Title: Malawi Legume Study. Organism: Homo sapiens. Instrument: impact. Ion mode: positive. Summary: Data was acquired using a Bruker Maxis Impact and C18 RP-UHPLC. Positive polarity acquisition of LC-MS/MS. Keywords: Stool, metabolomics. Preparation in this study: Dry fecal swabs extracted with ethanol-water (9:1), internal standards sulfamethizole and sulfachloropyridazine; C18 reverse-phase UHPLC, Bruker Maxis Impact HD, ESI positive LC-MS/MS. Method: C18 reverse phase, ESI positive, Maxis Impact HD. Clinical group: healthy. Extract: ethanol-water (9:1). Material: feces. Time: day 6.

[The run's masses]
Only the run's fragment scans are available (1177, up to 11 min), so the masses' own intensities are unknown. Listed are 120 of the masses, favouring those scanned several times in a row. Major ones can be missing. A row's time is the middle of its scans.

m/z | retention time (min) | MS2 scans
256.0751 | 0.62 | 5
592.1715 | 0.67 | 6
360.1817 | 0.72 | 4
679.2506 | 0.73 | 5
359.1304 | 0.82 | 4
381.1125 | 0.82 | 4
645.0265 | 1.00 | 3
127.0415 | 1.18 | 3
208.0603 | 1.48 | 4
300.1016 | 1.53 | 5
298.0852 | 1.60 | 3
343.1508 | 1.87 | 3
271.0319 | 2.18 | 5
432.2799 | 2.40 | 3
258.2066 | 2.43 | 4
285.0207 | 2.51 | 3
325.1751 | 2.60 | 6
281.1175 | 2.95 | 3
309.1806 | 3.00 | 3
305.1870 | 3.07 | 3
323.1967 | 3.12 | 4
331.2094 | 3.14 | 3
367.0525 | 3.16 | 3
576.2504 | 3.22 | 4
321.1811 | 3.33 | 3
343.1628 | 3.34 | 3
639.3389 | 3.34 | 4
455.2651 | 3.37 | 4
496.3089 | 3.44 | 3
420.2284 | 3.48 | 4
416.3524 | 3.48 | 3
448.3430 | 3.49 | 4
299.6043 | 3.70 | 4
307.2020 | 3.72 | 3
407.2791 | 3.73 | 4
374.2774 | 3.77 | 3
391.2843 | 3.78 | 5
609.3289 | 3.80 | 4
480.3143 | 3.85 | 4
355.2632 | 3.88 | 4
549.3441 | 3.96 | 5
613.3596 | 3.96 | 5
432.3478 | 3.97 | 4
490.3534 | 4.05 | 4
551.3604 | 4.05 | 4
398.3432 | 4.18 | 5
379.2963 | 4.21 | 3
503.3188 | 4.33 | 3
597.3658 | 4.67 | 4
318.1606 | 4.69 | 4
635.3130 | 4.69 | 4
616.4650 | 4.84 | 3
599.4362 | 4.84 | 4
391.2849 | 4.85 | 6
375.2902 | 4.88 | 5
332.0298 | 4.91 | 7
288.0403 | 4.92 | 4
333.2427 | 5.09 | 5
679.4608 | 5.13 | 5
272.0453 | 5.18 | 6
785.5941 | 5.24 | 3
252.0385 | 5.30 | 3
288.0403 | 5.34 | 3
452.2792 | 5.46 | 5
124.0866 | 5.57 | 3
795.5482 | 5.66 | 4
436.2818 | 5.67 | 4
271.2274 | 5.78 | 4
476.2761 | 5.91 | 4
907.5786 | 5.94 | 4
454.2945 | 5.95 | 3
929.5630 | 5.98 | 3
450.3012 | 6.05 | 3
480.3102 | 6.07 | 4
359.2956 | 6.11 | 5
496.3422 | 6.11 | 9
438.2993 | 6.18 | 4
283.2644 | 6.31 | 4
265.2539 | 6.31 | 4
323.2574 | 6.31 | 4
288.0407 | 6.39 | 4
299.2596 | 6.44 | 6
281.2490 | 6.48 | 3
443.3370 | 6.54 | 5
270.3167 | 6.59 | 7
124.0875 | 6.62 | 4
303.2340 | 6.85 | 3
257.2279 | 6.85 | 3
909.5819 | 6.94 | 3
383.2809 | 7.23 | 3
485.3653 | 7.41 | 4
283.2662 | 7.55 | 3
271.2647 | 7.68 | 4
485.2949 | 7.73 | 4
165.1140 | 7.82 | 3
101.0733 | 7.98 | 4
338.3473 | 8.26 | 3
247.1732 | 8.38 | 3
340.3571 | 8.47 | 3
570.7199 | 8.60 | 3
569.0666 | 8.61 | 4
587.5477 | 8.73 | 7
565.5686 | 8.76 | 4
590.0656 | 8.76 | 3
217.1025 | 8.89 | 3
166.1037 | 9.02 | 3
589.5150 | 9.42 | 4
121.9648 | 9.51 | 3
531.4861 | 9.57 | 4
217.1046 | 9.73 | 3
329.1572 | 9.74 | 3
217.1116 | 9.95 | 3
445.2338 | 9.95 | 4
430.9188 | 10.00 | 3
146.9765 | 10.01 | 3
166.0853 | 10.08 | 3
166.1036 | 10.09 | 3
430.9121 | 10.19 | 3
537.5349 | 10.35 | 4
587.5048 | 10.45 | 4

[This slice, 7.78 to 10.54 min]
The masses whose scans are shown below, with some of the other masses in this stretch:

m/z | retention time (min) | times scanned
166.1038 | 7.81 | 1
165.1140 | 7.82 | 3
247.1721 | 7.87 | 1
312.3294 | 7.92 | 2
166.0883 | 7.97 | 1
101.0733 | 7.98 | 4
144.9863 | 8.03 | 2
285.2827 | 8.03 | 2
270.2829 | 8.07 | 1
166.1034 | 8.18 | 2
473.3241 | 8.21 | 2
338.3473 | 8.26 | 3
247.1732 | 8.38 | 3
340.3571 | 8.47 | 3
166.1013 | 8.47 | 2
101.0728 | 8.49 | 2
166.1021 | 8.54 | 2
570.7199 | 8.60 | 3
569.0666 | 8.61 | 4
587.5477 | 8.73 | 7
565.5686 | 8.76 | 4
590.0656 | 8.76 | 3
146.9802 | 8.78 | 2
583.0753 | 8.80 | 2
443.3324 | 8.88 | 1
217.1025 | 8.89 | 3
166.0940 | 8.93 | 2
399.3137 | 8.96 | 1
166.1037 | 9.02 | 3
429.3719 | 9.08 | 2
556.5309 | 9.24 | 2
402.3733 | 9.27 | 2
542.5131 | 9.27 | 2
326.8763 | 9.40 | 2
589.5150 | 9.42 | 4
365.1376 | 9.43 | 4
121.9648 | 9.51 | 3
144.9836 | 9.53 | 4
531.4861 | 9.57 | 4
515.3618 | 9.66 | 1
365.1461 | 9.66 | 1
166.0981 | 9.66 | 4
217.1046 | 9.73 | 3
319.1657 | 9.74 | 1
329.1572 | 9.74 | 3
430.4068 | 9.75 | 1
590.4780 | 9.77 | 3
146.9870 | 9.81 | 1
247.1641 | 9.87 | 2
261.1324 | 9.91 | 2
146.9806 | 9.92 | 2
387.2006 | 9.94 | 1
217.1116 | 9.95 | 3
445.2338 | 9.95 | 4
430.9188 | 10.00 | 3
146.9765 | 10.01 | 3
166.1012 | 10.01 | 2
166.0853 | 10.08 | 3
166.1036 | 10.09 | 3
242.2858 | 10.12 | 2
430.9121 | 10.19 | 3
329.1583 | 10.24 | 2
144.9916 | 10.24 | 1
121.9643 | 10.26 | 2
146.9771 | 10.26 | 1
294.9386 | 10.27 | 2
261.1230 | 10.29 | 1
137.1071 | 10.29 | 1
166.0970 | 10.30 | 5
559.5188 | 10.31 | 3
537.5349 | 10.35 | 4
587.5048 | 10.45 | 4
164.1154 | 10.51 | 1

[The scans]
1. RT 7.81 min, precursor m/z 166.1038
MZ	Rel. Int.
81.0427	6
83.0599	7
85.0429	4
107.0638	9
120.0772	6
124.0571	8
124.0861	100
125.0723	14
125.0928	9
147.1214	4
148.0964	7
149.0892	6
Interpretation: Unknown.

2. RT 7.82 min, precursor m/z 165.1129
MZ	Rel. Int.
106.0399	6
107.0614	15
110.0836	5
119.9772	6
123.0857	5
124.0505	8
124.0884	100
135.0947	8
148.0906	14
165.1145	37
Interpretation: Best ion formula, uncertain: C8H13N4+. A better scan would help confirm this.

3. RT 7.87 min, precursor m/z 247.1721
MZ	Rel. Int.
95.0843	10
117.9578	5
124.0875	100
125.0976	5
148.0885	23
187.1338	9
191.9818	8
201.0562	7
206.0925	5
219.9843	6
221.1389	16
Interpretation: The ion at 124.0875 would be the monomer if this is a proton-bound dimer. Tentative formulas, best first: C13H27O2S+ 0.09.

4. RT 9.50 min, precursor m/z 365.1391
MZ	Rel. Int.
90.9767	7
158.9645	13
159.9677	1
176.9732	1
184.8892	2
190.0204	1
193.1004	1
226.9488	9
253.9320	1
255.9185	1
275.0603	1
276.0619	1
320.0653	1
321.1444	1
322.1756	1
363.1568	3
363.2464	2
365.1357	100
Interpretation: Best ion formula, uncertain: C20H22NaO5+. A better scan would help confirm this.

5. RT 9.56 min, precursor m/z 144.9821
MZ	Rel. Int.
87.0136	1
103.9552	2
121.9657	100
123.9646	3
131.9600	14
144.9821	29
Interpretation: Reads as inorganic or metal-containing ion.

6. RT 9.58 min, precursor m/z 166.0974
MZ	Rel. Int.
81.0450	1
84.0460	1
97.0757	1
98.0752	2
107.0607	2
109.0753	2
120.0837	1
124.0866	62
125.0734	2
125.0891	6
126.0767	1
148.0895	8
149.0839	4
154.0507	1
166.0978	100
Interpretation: Best ion formula, uncertain: C8H12N3O+. A better scan would help confirm this.
Fragment ions:
166.0978 C8H12N3O+ (precursor)
124.0866 C6H10N3+ loss of C2H2O
Structure candidates for C8H11N3O [M+H]+, most likely first:
CC(=O)Nc1cc(C)cc(N)n1 (in silico): 0.04
CC(=O)Nc1nc(N)ccc1C (in silico): 0.03
CC(=O)Nc1ccc(C)c(N)n1 (in silico): 0.03
something else: 0.90

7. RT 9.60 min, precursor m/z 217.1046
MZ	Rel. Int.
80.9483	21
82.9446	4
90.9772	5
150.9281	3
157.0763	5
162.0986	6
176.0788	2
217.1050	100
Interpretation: Reads as inorganic or metal-containing ion.

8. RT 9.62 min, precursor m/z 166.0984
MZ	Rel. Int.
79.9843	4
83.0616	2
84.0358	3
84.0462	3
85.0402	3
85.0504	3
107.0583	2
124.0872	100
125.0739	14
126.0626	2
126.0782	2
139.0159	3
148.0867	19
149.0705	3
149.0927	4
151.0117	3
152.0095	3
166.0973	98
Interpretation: Ion C8H12N3O+, likely [M+H]+ of C8H11N3O; structure open. A better scan would help confirm this.
Fragment ions:
166.0973 C8H12N3O+ (precursor)
148.0867 C8H10N3+ loss of H2O
124.0872 C6H10N3+ loss of C2H2O

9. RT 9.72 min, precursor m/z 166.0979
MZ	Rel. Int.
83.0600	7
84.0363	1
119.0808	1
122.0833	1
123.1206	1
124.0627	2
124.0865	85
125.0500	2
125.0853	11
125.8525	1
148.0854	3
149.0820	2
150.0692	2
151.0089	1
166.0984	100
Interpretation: Losses from the precursor: C2H2O to 124.0865. Tentative formulas, best first: C8H12N3O+ 0.76. The first would be C8H11N3O as [M+H]+. Assuming C8H12N3O+: assigned ions: 124.0865 C6H10N3+, 83.0600 C4H7N2+.

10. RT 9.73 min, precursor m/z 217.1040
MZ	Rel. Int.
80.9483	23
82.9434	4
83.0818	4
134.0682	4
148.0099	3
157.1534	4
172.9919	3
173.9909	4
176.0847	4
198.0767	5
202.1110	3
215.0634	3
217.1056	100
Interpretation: Reads as inorganic or metal-containing ion. A better scan would help confirm this.

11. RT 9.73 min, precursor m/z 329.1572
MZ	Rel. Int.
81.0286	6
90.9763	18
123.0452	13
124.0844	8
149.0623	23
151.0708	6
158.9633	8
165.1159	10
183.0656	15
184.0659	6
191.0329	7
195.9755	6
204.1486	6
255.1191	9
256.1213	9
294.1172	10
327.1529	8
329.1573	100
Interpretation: Small ions: 123.0452 C7H7O2+.

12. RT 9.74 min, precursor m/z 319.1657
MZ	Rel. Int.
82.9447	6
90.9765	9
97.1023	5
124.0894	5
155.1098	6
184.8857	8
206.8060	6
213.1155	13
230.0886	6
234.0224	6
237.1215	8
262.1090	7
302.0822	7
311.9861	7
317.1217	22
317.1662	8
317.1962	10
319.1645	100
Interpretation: Small ions: 97.1023 C7H13+.

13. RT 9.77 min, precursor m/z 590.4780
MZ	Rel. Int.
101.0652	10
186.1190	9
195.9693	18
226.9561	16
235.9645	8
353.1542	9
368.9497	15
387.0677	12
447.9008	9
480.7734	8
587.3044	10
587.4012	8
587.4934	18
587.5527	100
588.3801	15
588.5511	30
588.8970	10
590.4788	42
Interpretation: Best ion formula, uncertain: C36H64NO5+. A better scan would help confirm this. Much of the strong signal is not assigned to this ion.

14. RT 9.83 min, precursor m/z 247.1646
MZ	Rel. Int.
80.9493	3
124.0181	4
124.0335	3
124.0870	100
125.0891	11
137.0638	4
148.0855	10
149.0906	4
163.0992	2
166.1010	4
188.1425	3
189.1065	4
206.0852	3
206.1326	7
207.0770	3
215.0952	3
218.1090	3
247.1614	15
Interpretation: Best ion formula, uncertain: C12H19N6+. A better scan would help confirm this.
Fragment ions:
124.0870 C6H10N3+

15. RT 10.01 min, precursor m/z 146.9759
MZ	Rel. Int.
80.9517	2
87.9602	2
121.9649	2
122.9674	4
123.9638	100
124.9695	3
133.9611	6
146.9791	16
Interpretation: Reads as inorganic or metal-containing ion.

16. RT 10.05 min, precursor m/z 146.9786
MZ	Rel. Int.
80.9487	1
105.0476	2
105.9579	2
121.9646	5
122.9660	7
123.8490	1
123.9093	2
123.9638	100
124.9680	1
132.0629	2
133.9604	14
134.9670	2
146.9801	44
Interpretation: Reads as inorganic or metal-containing ion.

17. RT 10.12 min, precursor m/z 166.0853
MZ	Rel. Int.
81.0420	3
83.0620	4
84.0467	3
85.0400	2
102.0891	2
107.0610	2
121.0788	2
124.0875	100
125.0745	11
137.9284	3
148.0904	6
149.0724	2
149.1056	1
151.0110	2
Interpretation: Tentative formulas, best first: C9H12NO2+ 0.14.

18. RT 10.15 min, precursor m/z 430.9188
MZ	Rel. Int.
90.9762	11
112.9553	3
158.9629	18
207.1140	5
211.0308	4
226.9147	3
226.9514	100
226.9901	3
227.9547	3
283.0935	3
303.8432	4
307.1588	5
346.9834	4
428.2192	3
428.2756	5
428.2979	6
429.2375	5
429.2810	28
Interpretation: Reads as inorganic or metal-containing ion.

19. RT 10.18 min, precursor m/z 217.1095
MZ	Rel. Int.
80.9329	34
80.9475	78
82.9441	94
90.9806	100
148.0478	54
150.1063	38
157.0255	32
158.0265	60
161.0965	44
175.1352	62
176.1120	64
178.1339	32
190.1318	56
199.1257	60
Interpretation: Reads as inorganic or metal-containing ion. A better scan would help confirm this.

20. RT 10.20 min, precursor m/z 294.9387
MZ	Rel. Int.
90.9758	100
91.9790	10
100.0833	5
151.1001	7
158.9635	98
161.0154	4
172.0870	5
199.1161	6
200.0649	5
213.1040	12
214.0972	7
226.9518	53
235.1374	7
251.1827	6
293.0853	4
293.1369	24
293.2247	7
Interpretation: Reads as salt cluster ion.

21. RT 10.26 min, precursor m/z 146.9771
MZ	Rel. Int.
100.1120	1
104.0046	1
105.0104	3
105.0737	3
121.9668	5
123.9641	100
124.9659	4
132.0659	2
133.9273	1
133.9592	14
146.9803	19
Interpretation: Reads as inorganic or metal-containing ion.

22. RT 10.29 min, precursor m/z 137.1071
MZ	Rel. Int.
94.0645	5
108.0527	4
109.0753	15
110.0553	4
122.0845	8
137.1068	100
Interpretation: Ion C8H13N2+, likely [M+H]+ of C8H12N2; structure open.
Fragment ions:
137.1068 C8H13N2+ (precursor)
109.0753 C6H9N2+ loss of C2H4
94.0645 C6H8N+ loss of C2H5N
Structure candidates for C8H12N2 [M+H]+, most likely first:
2-ethyl-3,5-dimethylpyrazine, CCc1ncc(C)nc1C: 0.37
3-Ethyl-2,5-dimethylpyrazine, CCc1nc(C)cnc1C: 0.25
2,5-diethylpyrazine, CCc1cnc(CC)cn1: 0.08
something else: 0.30

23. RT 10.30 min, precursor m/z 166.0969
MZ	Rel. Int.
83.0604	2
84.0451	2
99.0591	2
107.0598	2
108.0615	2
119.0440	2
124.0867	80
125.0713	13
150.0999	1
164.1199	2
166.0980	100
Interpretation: Ion C8H12N3O+, likely [M+H]+ of C8H11N3O; structure open.
Fragment ions:
166.0980 C8H12N3O+ (precursor)
125.0713 C6H9N2O+ loss of C2H3N
124.0867 C6H10N3+ loss of C2H2O
Structure candidates for C8H11N3O [M+H]+, most likely first:
CC(=O)Nc1ccc(C)c(N)n1 (in silico): 0.08
CC(=O)Nc1cc(C)cc(N)n1 (in silico): 0.04
CC(=O)Nc1nc(N)ccc1C (in silico): 0.03
something else: 0.85

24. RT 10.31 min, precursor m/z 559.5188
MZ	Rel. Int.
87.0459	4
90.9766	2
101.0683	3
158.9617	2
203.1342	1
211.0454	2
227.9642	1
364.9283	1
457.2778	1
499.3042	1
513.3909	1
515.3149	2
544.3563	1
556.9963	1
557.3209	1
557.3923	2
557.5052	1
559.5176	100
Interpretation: Best ion formula, uncertain: C34H68N2NaO2+. This ion alone may not settle the call.

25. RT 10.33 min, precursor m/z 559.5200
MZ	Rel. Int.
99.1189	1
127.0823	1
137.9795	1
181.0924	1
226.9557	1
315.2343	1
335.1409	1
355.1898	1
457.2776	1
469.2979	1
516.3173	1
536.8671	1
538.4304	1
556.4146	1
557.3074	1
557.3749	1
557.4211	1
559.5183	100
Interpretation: Best ion formula, uncertain: C34H68N2NaO2+. This ion alone may not settle the call.

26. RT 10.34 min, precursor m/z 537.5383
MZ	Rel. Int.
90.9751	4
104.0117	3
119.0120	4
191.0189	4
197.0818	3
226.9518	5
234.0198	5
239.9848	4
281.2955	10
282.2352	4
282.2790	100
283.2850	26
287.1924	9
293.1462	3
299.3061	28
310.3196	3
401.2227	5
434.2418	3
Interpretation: [M+H]+ of C34H68N2O2; a weak lead is N-[2-(hexadecanoylamino)ethyl]hexadecanamide, CCCCCCCCCCCCCCCC(=O)NCCNC(=O)CCCCCCCCCCCCCCC or something close to it.
Fragment ions:
299.3061 C18H39N2O+
282.2790 C18H36NO+
281.2955 C18H37N2+

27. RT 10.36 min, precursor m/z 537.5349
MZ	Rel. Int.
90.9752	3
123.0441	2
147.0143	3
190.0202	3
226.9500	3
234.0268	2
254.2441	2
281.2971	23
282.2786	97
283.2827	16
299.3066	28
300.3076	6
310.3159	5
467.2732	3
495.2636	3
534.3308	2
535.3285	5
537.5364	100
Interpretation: [M+H]+ of C34H68N2O2; a weak lead is N-[2-(hexadecanoylamino)ethyl]hexadecanamide, CCCCCCCCCCCCCCCC(=O)NCCNC(=O)CCCCCCCCCCCCCCC or something close to it. A better scan would help confirm this.
Fragment ions:
537.5364 C34H69N2O2+ (precursor)
299.3066 C18H39N2O+
282.2786 C18H36NO+
281.2971 C18H37N2+

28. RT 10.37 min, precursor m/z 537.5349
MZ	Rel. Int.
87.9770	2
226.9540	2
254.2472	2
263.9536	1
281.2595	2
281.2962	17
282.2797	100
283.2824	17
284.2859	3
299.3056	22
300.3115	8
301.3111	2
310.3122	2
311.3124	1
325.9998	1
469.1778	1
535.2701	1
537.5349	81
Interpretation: [M+H]+ of C34H68N2O2; a weak lead is N-[2-(hexadecanoylamino)ethyl]hexadecanamide, CCCCCCCCCCCCCCCC(=O)NCCNC(=O)CCCCCCCCCCCCCCC or something close to it. Class: Fatty Acyls.
Fragment ions:
537.5349 C34H69N2O2+ (precursor)
299.3056 C18H39N2O+
282.2797 C18H36NO+
281.2962 C18H37N2+

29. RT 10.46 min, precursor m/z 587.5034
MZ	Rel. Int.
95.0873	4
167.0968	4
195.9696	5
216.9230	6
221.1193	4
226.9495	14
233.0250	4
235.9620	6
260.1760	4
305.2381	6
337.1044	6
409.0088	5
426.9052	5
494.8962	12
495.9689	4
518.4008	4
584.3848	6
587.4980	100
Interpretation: Best ion formula, uncertain: C36H68NaO4+. This ion alone may not settle the call.

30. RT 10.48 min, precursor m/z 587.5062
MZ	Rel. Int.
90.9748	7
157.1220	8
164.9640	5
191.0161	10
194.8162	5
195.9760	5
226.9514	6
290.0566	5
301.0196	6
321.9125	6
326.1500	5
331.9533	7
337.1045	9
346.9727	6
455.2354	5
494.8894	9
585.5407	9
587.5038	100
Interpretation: Best ion formula, uncertain: C36H68NaO4+. This ion alone may not settle the call.

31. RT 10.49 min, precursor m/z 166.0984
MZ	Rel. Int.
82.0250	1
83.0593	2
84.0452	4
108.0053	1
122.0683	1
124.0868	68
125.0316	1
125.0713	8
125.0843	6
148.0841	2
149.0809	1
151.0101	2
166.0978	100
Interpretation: Ion C8H12N3O+, likely [M+H]+ of C8H11N3O; structure open.
Fragment ions:
166.0978 C8H12N3O+ (precursor)
125.0713 C6H9N2O+ loss of C2H3N
124.0868 C6H10N3+ loss of C2H2O
84.0452 C4H6NO+ loss of C4H6N2
Structure candidates for C8H11N3O [M+H]+, most likely first:
N-(2,4-diaminophenyl)acetamide, CC(=O)Nc1ccc(N)cc1N: 0.06
CC(=O)Nc1ccc(C)c(N)n1 (in silico): 0.05
CC(=O)Nc1nc(N)ccc1C (in silico): 0.04
CC(=O)Nc1cc(C)cc(N)n1 (in silico): 0.04
something else: 0.81

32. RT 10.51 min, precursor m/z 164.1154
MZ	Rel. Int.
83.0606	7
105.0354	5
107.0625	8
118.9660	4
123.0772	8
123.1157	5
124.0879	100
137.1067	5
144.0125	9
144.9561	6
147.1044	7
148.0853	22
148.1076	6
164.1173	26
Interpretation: Small ions: 83.0606 C4H7N2+.

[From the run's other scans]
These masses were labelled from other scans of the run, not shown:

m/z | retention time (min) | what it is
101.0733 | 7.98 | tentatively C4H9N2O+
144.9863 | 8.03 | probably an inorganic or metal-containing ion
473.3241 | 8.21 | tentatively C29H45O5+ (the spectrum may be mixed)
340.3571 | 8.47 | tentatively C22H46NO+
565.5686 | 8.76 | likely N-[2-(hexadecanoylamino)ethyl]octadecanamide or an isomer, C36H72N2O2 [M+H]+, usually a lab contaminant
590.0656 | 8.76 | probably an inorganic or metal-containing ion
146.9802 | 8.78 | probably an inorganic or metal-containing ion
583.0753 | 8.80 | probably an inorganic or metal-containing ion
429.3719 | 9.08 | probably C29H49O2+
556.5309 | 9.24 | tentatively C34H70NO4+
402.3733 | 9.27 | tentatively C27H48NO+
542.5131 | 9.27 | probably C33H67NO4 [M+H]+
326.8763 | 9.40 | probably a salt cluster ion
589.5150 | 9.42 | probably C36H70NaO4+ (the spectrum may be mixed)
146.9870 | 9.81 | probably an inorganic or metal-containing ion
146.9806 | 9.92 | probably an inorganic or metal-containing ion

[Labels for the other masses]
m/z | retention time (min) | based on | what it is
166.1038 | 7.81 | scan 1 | unknown
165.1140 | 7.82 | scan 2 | tentatively C8H13N4+
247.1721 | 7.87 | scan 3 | unknown
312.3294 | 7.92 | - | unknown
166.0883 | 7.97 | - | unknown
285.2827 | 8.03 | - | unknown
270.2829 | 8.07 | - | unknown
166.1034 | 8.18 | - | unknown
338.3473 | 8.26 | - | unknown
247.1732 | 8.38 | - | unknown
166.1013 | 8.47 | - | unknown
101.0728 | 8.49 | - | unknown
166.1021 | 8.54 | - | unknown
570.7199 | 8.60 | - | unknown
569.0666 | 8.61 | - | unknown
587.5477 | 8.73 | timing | probably [M+Na]+ of the molecule that gives 565.5686 (likely N-[2-(hexadecanoylamino)ethyl]octadecanamide or an isomer), usually a lab contaminant
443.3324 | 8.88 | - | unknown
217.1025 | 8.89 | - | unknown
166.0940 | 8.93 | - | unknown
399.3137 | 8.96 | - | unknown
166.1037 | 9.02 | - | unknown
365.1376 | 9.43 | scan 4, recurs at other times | tentatively C20H22NaO5+ (perhaps background, or a peak's tail)
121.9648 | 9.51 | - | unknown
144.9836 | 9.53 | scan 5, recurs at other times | probably an inorganic or metal-containing ion (perhaps background, or a peak's tail)
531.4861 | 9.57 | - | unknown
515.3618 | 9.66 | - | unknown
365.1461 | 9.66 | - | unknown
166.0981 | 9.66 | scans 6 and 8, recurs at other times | probably C8H11N3O [M+H]+ (perhaps background, or a peak's tail)
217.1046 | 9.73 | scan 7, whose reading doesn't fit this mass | unknown
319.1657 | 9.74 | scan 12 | unknown
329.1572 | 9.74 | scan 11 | unknown
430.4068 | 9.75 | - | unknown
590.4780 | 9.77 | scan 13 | tentatively C36H64NO5+ (the spectrum may be mixed)
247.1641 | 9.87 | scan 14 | tentatively C12H19N6+
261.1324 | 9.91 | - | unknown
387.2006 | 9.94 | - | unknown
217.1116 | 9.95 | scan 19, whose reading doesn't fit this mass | unknown
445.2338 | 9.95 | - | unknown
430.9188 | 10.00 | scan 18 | probably an inorganic or metal-containing ion
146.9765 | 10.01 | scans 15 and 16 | probably an inorganic or metal-containing ion
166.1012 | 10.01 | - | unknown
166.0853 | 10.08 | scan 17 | unknown
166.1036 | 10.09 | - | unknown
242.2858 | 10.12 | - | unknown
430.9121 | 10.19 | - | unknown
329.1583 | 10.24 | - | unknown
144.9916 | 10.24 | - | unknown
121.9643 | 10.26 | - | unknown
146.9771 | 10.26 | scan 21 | probably an inorganic or metal-containing ion
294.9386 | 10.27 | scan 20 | probably a salt cluster ion
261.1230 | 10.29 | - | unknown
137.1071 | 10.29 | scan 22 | probably C8H12N2 [M+H]+
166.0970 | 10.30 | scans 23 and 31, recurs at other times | probably C8H11N3O [M+H]+ (perhaps background, or a peak's tail)
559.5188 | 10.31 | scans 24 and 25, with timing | probably [M+Na]+ of the molecule that gives 537.5349 (tentatively N-[2-(hexadecanoylamino)ethyl]hexadecanamide or an isomer), usually a lab contaminant
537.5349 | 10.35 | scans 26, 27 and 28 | tentatively N-[2-(hexadecanoylamino)ethyl]hexadecanamide or an isomer, C34H68N2O2 [M+H]+, usually a lab contaminant
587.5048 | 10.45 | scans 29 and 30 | tentatively C36H68NaO4+
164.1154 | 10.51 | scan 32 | unknown

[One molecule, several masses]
- At 8.76 min, 2 masses probably come from one molecule, likely N-[2-(hexadecanoylamino)ethyl]octadecanamide or an isomer (C36H72N2O2), usually a lab contaminant: 565.5686 [M+H]+ and 587.5477 [M+Na]+.
- At 10.35 min, 2 masses probably come from one molecule, tentatively N-[2-(hexadecanoylamino)ethyl]hexadecanamide or an isomer (C34H68N2O2), usually a lab contaminant: 537.5349 [M+H]+ and 559.5188 [M+Na]+.